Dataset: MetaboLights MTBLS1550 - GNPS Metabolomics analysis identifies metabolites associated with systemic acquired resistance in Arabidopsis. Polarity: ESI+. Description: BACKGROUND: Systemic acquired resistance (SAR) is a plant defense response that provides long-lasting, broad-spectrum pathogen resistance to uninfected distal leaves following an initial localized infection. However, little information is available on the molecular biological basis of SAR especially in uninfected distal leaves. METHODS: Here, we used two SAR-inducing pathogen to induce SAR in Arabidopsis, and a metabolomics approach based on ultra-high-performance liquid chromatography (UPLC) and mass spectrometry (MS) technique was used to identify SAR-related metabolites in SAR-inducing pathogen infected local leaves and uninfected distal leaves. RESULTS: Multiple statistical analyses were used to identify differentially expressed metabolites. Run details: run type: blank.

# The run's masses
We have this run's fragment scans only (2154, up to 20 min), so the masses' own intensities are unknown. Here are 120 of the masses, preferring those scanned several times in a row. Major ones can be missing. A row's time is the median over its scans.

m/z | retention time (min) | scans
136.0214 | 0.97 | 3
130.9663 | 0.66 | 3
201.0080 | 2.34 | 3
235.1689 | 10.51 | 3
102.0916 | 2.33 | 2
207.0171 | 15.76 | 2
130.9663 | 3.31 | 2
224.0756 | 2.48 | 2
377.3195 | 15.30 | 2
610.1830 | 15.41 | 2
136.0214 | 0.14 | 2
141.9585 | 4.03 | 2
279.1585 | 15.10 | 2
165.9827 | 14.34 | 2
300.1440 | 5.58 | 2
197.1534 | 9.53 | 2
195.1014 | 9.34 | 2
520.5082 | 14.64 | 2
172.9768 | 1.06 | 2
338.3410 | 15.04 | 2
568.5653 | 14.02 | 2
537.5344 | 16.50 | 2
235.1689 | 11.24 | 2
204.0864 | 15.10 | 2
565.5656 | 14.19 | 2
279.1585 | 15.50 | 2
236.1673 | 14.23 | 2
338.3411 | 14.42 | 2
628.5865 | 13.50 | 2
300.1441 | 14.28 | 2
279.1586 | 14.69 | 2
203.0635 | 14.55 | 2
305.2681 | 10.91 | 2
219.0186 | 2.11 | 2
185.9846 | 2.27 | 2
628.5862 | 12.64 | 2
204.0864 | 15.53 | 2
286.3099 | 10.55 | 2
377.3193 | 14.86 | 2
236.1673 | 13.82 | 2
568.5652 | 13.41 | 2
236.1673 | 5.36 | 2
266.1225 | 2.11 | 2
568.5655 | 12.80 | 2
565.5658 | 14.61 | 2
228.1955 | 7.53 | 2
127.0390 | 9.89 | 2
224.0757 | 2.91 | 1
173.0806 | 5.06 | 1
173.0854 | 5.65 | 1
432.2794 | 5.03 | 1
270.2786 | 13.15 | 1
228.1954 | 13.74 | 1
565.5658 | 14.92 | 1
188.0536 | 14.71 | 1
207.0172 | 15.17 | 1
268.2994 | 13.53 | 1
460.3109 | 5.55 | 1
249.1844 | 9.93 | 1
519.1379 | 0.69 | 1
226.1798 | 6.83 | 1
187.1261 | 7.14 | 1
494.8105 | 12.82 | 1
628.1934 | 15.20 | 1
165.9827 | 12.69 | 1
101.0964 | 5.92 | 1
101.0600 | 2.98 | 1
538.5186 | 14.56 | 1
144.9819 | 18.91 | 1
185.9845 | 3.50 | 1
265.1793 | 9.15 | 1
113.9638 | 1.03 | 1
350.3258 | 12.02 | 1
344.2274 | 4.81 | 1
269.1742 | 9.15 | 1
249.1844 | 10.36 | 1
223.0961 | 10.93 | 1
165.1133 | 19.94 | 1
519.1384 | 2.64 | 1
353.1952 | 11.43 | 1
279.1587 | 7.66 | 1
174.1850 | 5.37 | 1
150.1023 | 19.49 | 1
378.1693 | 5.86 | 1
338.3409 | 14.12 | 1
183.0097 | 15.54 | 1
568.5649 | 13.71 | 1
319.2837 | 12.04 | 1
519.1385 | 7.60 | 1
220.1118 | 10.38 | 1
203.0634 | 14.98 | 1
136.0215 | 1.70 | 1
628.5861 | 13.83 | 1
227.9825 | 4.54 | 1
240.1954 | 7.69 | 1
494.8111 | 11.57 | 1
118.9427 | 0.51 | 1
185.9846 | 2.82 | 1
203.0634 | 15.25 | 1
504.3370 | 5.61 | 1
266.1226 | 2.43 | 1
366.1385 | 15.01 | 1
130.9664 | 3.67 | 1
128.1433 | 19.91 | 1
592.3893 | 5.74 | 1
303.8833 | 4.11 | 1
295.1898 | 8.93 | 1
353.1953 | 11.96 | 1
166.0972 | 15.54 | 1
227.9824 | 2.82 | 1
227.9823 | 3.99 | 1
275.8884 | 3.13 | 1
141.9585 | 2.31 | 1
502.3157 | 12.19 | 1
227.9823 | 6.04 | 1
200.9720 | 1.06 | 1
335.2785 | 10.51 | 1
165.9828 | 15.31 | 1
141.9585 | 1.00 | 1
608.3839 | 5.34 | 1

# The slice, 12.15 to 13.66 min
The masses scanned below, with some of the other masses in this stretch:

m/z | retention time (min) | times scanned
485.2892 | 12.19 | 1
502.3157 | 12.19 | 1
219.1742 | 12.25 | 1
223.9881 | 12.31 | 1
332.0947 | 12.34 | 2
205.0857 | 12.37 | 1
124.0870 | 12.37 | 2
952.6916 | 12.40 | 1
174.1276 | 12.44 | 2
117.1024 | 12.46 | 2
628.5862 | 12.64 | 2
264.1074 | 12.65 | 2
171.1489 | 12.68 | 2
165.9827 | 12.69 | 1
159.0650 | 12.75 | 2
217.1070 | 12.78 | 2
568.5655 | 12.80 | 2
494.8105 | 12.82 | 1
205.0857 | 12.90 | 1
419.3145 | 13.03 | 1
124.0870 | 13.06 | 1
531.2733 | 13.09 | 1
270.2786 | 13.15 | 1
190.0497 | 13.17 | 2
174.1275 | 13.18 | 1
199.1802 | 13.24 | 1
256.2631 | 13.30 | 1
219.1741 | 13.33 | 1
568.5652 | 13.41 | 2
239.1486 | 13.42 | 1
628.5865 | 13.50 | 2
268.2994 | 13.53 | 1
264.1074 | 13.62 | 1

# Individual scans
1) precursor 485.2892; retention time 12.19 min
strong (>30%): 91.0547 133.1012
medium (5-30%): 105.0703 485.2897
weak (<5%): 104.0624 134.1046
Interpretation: [M+H]+ of C29H40O6; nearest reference C(O)(CO)C1OC(c2ccc(CCC)cc2)OC2C(CCC)OC(c3ccc(CCC)cc3)OC12, or a close isomer.
Annotated peaks: 91.0547 = C7H7+ | 105.0703 = C8H9+ | 133.1012 = C10H13+ | 485.2897 = C29H41O6+ precursor

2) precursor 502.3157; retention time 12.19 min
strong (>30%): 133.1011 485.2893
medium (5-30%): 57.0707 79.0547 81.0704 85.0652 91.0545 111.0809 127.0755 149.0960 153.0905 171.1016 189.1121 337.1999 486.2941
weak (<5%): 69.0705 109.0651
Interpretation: Appears at about the same time as scan 1, and together they fit one molecule, C29H40O6, as [M+H]+ there and [M+NH4]+ here. Level 3: C29H40O6 | [M+NH4]+ | CCCc1ccc(C2OC(C(O)CO)C3OC(c4ccc(CCC)cc4)OC(CCC)C3O2)cc1 or isomer.
Annotated peaks: 79.0547 = C6H7+ | 85.0652 = C5H9O+ | 91.0545 = C7H7+ | 109.0651 = C7H9O+ | 133.1011 = C10H13+ | 149.0960 = C10H13O+ | 153.0905 = C9H13O2+ | 171.1016 = C9H15O3+ | 189.1121 = C9H17O4+ | 485.2893 = C29H41O6+ loss of NH3

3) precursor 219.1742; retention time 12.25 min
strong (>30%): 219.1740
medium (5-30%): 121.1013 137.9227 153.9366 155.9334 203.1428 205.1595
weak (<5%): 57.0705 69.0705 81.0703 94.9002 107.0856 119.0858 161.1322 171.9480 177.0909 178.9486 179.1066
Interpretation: Best ion formula, uncertain: C15H23O+. Confidence 0.66. Class: Prenol lipids.
Annotated peaks: 57.0705 = C4H9+ | 69.0705 = C5H9+ | 81.0703 = C6H9+ | 107.0856 = C8H11+ | 119.0858 = C9H11+ | 121.1013 = C9H13+ loss of C6H10O | 161.1322 = C12H17+ loss of C3H6O | 203.1428 = C14H19O+ loss of CH4 | 205.1595 = C14H21O+ loss of CH2 | 219.1740 = C15H23O+ precursor
Chance of each structure for C15H22O [M+H]+: beta-Sinensal, C=CC(=C)CCC=C(C)CCC=C(C)C=O (25%) | something else (75%)

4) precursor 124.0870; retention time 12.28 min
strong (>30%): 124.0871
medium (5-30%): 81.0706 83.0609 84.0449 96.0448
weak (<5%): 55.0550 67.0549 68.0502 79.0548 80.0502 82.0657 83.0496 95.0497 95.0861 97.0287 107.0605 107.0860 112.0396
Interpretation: Best ion formula, uncertain: C6H10N3+.

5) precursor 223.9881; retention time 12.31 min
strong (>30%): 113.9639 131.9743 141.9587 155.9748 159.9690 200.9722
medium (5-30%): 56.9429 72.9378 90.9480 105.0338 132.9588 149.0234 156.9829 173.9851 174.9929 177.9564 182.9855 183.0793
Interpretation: Reads as inorganic or metal-containing ion. Confidence 0.80.

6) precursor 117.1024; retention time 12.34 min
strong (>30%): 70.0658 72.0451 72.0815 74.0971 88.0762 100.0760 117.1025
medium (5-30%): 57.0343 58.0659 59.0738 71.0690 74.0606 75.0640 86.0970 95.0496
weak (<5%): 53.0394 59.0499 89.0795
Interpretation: [M+H]+ of C5H12N2O; best candidate, uncertain: 1,1-diethylurea, CCN(CC)C(N)=O. Confidence 0.70. Class: Organic carbonic acids and derivatives.
Annotated peaks: 57.0343 = C3H5O+ loss of C2H8N2 | 58.0659 = C3H8N+ loss of C2H5NO | 59.0499 = C3H7O+ loss of C2H6N2 | 70.0658 = C4H8N+ loss of CH5NO | 72.0451 = C3H6NO+ loss of C2H7N | 72.0815 = C4H10N+ loss of CH3NO | 74.0606 = C3H8NO+ loss of C2H5N | 74.0971 = C4H12N+ loss of HNCO | 88.0762 = C4H10NO+ loss of CH3N | 100.0760 = C5H10NO+ loss of NH3 | 117.1025 = C5H13N2O+ precursor
Chance of each structure for C5H12N2O [M+H]+: 1,1-diethylurea, CCN(CC)C(N)=O (70%) | something else (30%)

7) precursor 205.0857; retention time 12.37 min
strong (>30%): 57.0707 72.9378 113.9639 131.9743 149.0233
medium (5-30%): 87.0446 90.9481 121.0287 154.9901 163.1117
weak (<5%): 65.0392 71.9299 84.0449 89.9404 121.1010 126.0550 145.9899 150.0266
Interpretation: [M+H-H2O]+ of C12H14O4; probably Monobutyl phthalate, CCCCOC(=O)c1ccccc1C(=O)O or a near isomer. Some main peaks are unassigned, so the spectrum may be mixed.

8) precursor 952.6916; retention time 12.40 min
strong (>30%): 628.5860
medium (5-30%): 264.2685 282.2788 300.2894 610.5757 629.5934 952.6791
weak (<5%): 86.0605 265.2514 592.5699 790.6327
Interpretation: [M+H]+ of Hex2Cer 38:0;O4, C50H97NO15. Confidence 0.98.
Annotated peaks: 264.2685 = C18H34N+ | 282.2788 = C18H36NO+ | 300.2894 = C18H38NO2+ | 610.5757 = C38H76NO4+ | 628.5860 = C38H78NO5+

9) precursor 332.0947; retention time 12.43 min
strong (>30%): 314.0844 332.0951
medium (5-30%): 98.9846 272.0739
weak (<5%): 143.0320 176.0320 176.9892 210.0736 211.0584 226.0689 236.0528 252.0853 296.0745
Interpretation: Tentative: N-acetylneuraminate (C11H19NO9, [M+Na]+), CC(=O)NC1C(O)CC(O)(C(=O)O)OC1C(O)C(O)CO, or a close isomer. (Organooxygen compounds).
Annotated peaks: 143.0320 = C4H8NaO4+ | 210.0736 = C8H13NNaO4+ | 211.0584 = C8H12NaO5+ | 226.0689 = C8H13NNaO5+ | 252.0853 = C10H15NNaO5+ loss of CH4O4 | 272.0739 = C9H15NNaO7+ loss of C2H4O2 | 314.0844 = C11H17NNaO8+ loss of H2O | 332.0951 = C11H19NNaO9+ precursor

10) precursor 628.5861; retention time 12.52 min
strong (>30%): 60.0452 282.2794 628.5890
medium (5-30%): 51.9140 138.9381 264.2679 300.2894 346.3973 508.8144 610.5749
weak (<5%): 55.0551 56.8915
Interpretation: Likely formula C38H77NO5 ([M+H]+, ion C38H78NO5+). Confidence 0.94. Class: Sphingolipids.
Annotated peaks: 55.0551 = C4H7+ | 60.0452 = C2H6NO+ | 264.2679 = C18H34N+ | 282.2794 = C18H36NO+ | 300.2894 = C18H38NO2+ | 628.5890 = C38H78NO5+ precursor

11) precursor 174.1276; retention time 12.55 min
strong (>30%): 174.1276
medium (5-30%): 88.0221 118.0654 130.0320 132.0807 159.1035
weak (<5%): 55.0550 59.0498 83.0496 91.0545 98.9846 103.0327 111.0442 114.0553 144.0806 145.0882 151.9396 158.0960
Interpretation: Likely formula C12H15N ([M+H]+, ion C12H16N+). Confidence 0.72.
Annotated peaks: 55.0550 = C4H7+ | 91.0545 = C7H7+ loss of C5H9N | 118.0654 = C8H8N+ loss of C4H8 | 132.0807 = C9H10N+ loss of C3H6 | 144.0806 = C10H10N+ loss of C2H6 | 145.0882 = C10H11N+• | 158.0960 = C11H12N+ loss of CH4 | 159.1035 = C11H13N+• | 174.1276 = C12H16N+ precursor
Chance of each structure for C12H15N [M+H]+: 2,2,4-Trimethyl-1,2-dihydroquinoline, CC1=CC(C)(C)Nc2ccccc21 (13%) | something else (87%)

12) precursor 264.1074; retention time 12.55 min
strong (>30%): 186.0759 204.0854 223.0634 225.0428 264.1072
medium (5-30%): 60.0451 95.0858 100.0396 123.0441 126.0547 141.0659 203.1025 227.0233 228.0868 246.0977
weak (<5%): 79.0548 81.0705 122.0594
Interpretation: Likely formula C10H17NO7 ([M+H]+, ion C10H18NO7+).

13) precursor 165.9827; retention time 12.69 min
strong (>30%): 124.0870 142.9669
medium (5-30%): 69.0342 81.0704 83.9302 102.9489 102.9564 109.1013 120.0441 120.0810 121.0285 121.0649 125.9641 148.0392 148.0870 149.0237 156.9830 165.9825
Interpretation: Unassigned.

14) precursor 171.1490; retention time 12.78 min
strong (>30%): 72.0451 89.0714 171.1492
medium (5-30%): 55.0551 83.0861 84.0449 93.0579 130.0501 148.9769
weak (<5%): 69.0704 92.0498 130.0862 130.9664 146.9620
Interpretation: Likely formula C9H18N2O ([M+H]+, ion C9H19N2O+). Confidence 0.85.
Annotated peaks: 55.0551 = C4H7+ | 69.0704 = C5H9+ | 72.0451 = C3H6NO+ loss of C6H13N | 83.0861 = C6H11+ loss of C3H8N2O | 84.0449 = C4H6NO+ loss of C5H13N | 89.0714 = C3H9N2O+ loss of C6H10 | 92.0498 = C6H6N+ | 171.1492 = C9H19N2O+ precursor
Chance of each structure for C9H18N2O [M+H]+: 3-Cyclohexyl-1,1-dimethylurea, CN(C)C(=O)NC1CCCCC1 (27%) | something else (73%)

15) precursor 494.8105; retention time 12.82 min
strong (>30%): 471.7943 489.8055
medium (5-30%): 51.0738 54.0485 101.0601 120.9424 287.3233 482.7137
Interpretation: Reads as inorganic or metal-containing ion. Confidence 0.65.

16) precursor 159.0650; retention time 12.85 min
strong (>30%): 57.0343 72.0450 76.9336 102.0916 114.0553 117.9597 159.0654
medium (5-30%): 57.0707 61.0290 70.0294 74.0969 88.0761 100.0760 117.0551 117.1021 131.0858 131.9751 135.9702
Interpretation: Best ion formula, uncertain: C7H11O4+. The call may need more than this one scan.

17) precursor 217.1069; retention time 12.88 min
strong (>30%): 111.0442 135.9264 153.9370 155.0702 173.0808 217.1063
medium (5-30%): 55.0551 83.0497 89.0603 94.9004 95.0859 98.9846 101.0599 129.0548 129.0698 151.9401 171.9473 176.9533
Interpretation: [M+H]+ of C10H16O5; best candidate, uncertain: Lactone G (AA-DEG), O=C1CCCCC(=O)OCCOCCO1. Confidence 0.64.
Annotated peaks: 55.0551 = C4H7+ | 83.0497 = C5H7O+ | 89.0603 = C4H9O2+ | 95.0859 = C7H11+ | 101.0599 = C5H9O2+ | 111.0442 = C6H7O2+ | 129.0548 = C6H9O3+ loss of C4H8O2 | 155.0702 = C8H11O3+ loss of C2H6O2 | 173.0808 = C8H13O4+ loss of C2H4O | 217.1063 = C10H17O5+ precursor
Chance of each structure for C10H16O5 [M+H]+: Lactone G (AA-DEG), O=C1CCCCC(=O)OCCOCCO1 (64%) | something else (36%)

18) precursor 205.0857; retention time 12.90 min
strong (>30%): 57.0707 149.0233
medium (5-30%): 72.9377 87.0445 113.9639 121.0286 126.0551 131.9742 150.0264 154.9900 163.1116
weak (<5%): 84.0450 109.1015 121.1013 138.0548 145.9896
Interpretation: [M+H-H2O]+ of C12H14O4; probably Monobutyl phthalate, CCCCOC(=O)c1ccccc1C(=O)O or a near isomer. Confidence 0.82. Class: Benzene and substituted derivatives.
Annotated peaks: 57.0707 = C4H9+ | 87.0445 = C4H7O2+ | 121.0286 = C7H5O2+ loss of C5H8O | 121.1013 = C9H13+ loss of C3O3 | 149.0233 = C8H5O3+ loss of C4H8
Chance of each structure for C12H14O4 [M+H-H2O]+: Monobutyl phthalate, CCCCOC(=O)c1ccccc1C(=O)O (36%) | something else (64%)

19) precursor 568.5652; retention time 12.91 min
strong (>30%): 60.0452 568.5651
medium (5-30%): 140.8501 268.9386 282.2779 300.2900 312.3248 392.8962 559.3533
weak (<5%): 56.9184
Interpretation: Best ion formula, uncertain: C36H74NO3+. Confidence 0.67.
Annotated peaks: 60.0452 = C2H6NO+ | 300.2900 = C18H38NO2+ | 568.5651 = C36H74NO3+ precursor

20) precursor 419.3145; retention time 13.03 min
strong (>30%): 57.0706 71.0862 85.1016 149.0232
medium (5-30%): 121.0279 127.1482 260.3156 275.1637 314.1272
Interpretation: Likely formula C26H42O4 ([M+H]+, ion C26H43O4+). Confidence 0.96. Class: Benzene and substituted derivatives.
Annotated peaks: 57.0706 = C4H9+ | 71.0862 = C5H11+ | 85.1016 = C6H13+ | 121.0279 = C7H5O2+ | 127.1482 = C9H19+ | 149.0232 = C8H5O3+ | 275.1637 = C17H23O3+

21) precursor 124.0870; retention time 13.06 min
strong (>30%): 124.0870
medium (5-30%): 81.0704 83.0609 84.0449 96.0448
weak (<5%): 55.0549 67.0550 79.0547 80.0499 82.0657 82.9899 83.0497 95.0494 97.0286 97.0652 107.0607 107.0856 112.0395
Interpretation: Precursor loses NH3 to 107.0607. Low-mass fragments fit 107.0856 C8H11+, 107.0607 C6H7N2+, 97.0652 C6H9O+, 95.0494 C6H7O+, 81.0704 C6H9+, 80.0499 C5H6N+, 79.0547 C6H7+.

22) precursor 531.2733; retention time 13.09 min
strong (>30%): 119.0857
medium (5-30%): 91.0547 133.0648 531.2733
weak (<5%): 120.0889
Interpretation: Low-mass fragments fit 119.0857 C9H11+, 91.0547 C7H7+.

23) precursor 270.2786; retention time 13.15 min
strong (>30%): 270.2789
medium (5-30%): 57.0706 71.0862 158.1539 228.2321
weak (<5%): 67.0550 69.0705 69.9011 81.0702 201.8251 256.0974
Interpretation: Likely formula C17H35NO ([M+H]+, ion C17H36NO+). Confidence 0.95.
Annotated peaks: 57.0706 = C4H9+ | 67.0550 = C5H7+ | 69.0705 = C5H9+ | 71.0862 = C5H11+ | 81.0702 = C6H9+ | 158.1539 = C9H20NO+ | 228.2321 = C14H30NO+ loss of C3H6 | 270.2789 = C17H36NO+ precursor
Chance of each structure for C17H35NO [M+H]+: N,N-bis(2-ethylhexyl)formamide, CCCCC(CC)CN(C=O)CC(CC)CCCC (28%) | N,N-dioctylformamide, CCCCCCCCN(C=O)CCCCCCCC (6%) | N-octylnonanamide, CCCCCCCCNC(=O)CCCCCCCC (4%) | something else (62%)

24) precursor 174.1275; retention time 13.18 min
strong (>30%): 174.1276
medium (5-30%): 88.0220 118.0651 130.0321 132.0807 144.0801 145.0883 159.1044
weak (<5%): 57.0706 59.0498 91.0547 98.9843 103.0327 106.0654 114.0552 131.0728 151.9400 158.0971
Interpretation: Likely formula C12H15N ([M+H]+, ion C12H16N+). Confidence 0.73.
Annotated peaks: 57.0706 = C4H9+ | 91.0547 = C7H7+ loss of C5H9N | 106.0654 = C7H8N+ loss of C5H8 | 118.0651 = C8H8N+ loss of C4H8 | 132.0807 = C9H10N+ loss of C3H6 | 144.0801 = C10H10N+ loss of C2H6 | 145.0883 = C10H11N+• | 158.0971 = C11H12N+ loss of CH4 | 159.1044 = C11H13N+• | 174.1276 = C12H16N+ precursor
Chance of each structure for C12H15N [M+H]+: 2,2,4-Trimethyl-1,2-dihydroquinoline, CC1=CC(C)(C)Nc2ccccc21 (13%) | something else (87%)

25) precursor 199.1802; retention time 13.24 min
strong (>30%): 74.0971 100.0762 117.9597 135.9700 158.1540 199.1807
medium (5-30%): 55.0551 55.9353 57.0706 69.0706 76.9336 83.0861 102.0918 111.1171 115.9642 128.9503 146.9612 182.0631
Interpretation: Best ion formula, uncertain: C11H23N2O+. Confidence 0.55.
Annotated peaks: 55.0551 = C4H7+ | 57.0706 = C4H9+ | 69.0706 = C5H9+ | 74.0971 = C4H12N+ | 83.0861 = C6H11+ | 100.0762 = C5H10NO+ loss of C6H13N | 102.0918 = C5H12NO+ loss of C6H11N | 111.1171 = C8H15+ loss of C3H8N2O | 158.1540 = C9H20NO+ loss of C2H3N | 199.1807 = C11H23N2O+ precursor

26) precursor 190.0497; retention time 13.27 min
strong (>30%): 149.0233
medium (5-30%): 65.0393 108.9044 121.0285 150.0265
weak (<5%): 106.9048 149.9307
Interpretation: Ion formula C10H8NO3+; adduct and structure open. Confidence 0.99.
Annotated peaks: 65.0393 = C5H5+ | 121.0285 = C7H5O2+ loss of C3H3NO | 149.0233 = C8H5O3+ loss of C2H3N

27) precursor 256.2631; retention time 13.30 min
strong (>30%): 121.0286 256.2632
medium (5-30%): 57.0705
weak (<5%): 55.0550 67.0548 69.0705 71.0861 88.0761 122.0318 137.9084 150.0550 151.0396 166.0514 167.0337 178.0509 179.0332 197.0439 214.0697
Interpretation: Likely formula C16H33NO ([M+H]+, ion C16H34NO+).

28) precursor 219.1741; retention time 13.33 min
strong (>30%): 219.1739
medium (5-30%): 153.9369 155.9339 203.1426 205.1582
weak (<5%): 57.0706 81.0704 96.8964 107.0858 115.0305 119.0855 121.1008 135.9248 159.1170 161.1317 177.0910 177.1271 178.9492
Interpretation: Best ion formula, uncertain: C15H23O+. Confidence 0.71.
Annotated peaks: 57.0706 = C4H9+ | 81.0704 = C6H9+ | 107.0858 = C8H11+ | 119.0855 = C9H11+ | 121.1008 = C9H13+ loss of C6H10O | 159.1170 = C12H15+ loss of C3H8O | 161.1317 = C12H17+ loss of C3H6O | 177.1271 = C12H17O+ loss of C3H6 | 203.1426 = C14H19O+ loss of CH4 | 205.1582 = C14H21O+ loss of CH2 | 219.1739 = C15H23O+ precursor

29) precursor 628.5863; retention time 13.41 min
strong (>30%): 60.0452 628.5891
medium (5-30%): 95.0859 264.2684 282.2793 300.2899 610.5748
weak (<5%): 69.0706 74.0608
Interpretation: Likely formula C38H77NO5 ([M+H]+, ion C38H78NO5+). Confidence 0.96. Class: Sphingolipids.
Annotated peaks: 60.0452 = C2H6NO+ | 69.0706 = C5H9+ | 74.0608 = C3H8NO+ | 95.0859 = C7H11+ | 264.2684 = C18H34N+ | 282.2793 = C18H36NO+ | 300.2899 = C18H38NO2+ | 628.5891 = C38H78NO5+ precursor

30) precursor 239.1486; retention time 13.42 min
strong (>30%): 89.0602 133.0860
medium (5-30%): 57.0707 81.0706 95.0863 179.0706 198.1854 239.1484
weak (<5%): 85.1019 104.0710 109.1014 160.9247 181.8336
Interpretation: [M+H]+ of C10H22O6; probably pentaethylene glycol, OCCOCCOCCOCCOCCO or a near isomer. Confidence 0.81. Class: Organooxygen compounds.
Annotated peaks: 57.0707 = C4H9+ | 81.0706 = C6H9+ | 89.0602 = C4H9O2+ | 95.0863 = C7H11+ | 109.1014 = C8H13+ | 133.0860 = C6H13O3+ | 239.1484 = C10H23O6+ precursor
Chance of each structure for C10H22O6 [M+H]+: pentaethylene glycol, OCCOCCOCCOCCOCCO (44%) | something else (56%)

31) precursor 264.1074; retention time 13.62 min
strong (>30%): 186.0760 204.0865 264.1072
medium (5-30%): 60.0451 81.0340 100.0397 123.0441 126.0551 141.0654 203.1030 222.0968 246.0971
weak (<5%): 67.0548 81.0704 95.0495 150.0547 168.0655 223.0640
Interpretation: Likely formula C10H17NO7 ([M+H]+, ion C10H18NO7+). Confidence 0.84.
Annotated peaks: 60.0451 = C2H6NO+ | 67.0548 = C5H7+ | 81.0340 = C5H5O+ | 81.0704 = C6H9+ | 95.0495 = C6H7O+ | 100.0397 = C4H6NO2+ | 123.0441 = C7H7O2+ | 126.0551 = C6H8NO2+ | 150.0547 = C8H8NO2+ | 168.0655 = C8H10NO3+ | 186.0760 = C8H12NO4+ loss of C2H6O3 | 204.0865 = C8H14NO5+ loss of C2H4O2 | 222.0968 = C8H16NO6+ loss of C2H2O | 246.0971 = C10H16NO6+ loss of H2O | 264.1072 = C10H18NO7+ precursor

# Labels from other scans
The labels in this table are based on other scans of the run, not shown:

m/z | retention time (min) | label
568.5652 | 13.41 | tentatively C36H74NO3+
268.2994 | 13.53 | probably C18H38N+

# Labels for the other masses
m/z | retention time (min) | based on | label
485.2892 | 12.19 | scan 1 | tentatively CCCc1ccc(C2OC(C(O)CO)C3OC(c4ccc(CCC)cc4)OC(CCC)C3O2)cc1 or an isomer, C29H40O6 [M+H]+
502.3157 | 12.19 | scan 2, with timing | probably [M+NH4]+ of the molecule that gives 485.2892 (C29H40O6)
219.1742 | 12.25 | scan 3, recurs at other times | tentatively C15H23O+ (perhaps background, or a peak's tail)
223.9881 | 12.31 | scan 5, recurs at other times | probably an inorganic or metal-containing ion (perhaps background, or a peak's tail)
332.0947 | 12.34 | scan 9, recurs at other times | tentatively N-acetylneuraminate or an isomer, C11H19NO9 [M+Na]+ (perhaps background, or a peak's tail)
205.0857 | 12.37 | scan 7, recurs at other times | likely Monobutyl phthalate or an isomer, C12H14O4 [M+H-H2O]+ (the spectrum may be mixed), usually a lab contaminant (perhaps background, or a peak's tail)
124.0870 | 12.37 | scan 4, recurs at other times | tentatively C6H10N3+ (perhaps background, or a peak's tail)
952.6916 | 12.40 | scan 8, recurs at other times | Hex2Cer 38:0;O4, C50H97NO15 [M+H]+ (perhaps background, or a peak's tail)
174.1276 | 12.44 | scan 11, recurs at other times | probably C12H15N [M+H]+ (perhaps background, or a peak's tail)
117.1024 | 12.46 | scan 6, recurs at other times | tentatively 1,1-diethylurea, C5H12N2O [M+H]+, usually a lab contaminant (perhaps background, or a peak's tail)
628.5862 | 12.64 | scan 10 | probably C38H77NO5 [M+H]+
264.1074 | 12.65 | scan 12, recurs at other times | probably C10H17NO7 [M+H]+ (perhaps background, or a peak's tail)
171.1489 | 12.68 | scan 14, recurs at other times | probably C9H18N2O [M+H]+ (perhaps background, or a peak's tail)
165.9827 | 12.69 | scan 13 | no label
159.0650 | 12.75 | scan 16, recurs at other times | tentatively C7H11O4+ (perhaps background, or a peak's tail)
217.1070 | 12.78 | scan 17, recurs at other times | tentatively Lactone G (AA-DEG), C10H16O5 [M+H]+, usually a lab contaminant (perhaps background, or a peak's tail)
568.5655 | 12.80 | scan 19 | tentatively C36H74NO3+
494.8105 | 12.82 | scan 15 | probably an inorganic or metal-containing ion
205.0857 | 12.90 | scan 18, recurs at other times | likely Monobutyl phthalate or an isomer, C12H14O4 [M+H-H2O]+, usually a lab contaminant (perhaps background, or a peak's tail)
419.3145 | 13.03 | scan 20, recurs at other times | probably C26H42O4 [M+H]+ (perhaps background, or a peak's tail)
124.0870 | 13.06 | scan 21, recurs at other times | no label (perhaps background, or a peak's tail)
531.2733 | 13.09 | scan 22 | no label
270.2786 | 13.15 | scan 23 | probably C17H35NO [M+H]+
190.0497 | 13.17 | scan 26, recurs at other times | C10H8NO3+ (perhaps background, or a peak's tail)
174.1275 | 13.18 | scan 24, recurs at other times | probably C12H15N [M+H]+ (perhaps background, or a peak's tail)
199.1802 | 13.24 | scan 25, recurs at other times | tentatively C11H23N2O+ (perhaps background, or a peak's tail)
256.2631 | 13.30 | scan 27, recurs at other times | probably C16H33NO [M+H]+ (perhaps background, or a peak's tail)
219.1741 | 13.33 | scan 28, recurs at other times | tentatively C15H23O+ (perhaps background, or a peak's tail)
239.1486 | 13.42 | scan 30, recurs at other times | likely pentaethylene glycol or an isomer, C10H22O6 [M+H]+, usually a lab contaminant (perhaps background, or a peak's tail)
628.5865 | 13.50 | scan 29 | probably C38H77NO5 [M+H]+
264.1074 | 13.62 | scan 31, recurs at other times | probably C10H17NO7 [M+H]+ (perhaps background, or a peak's tail)

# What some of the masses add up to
- At 12.19 min, 2 masses probably come from one molecule, tentatively CCCc1ccc(C2OC(C(O)CO)C3OC(c4ccc(CCC)cc4)OC(CCC)C3O2)cc1 or an isomer (C29H40O6): 485.2892 [M+H]+ and 502.3157 [M+NH4]+.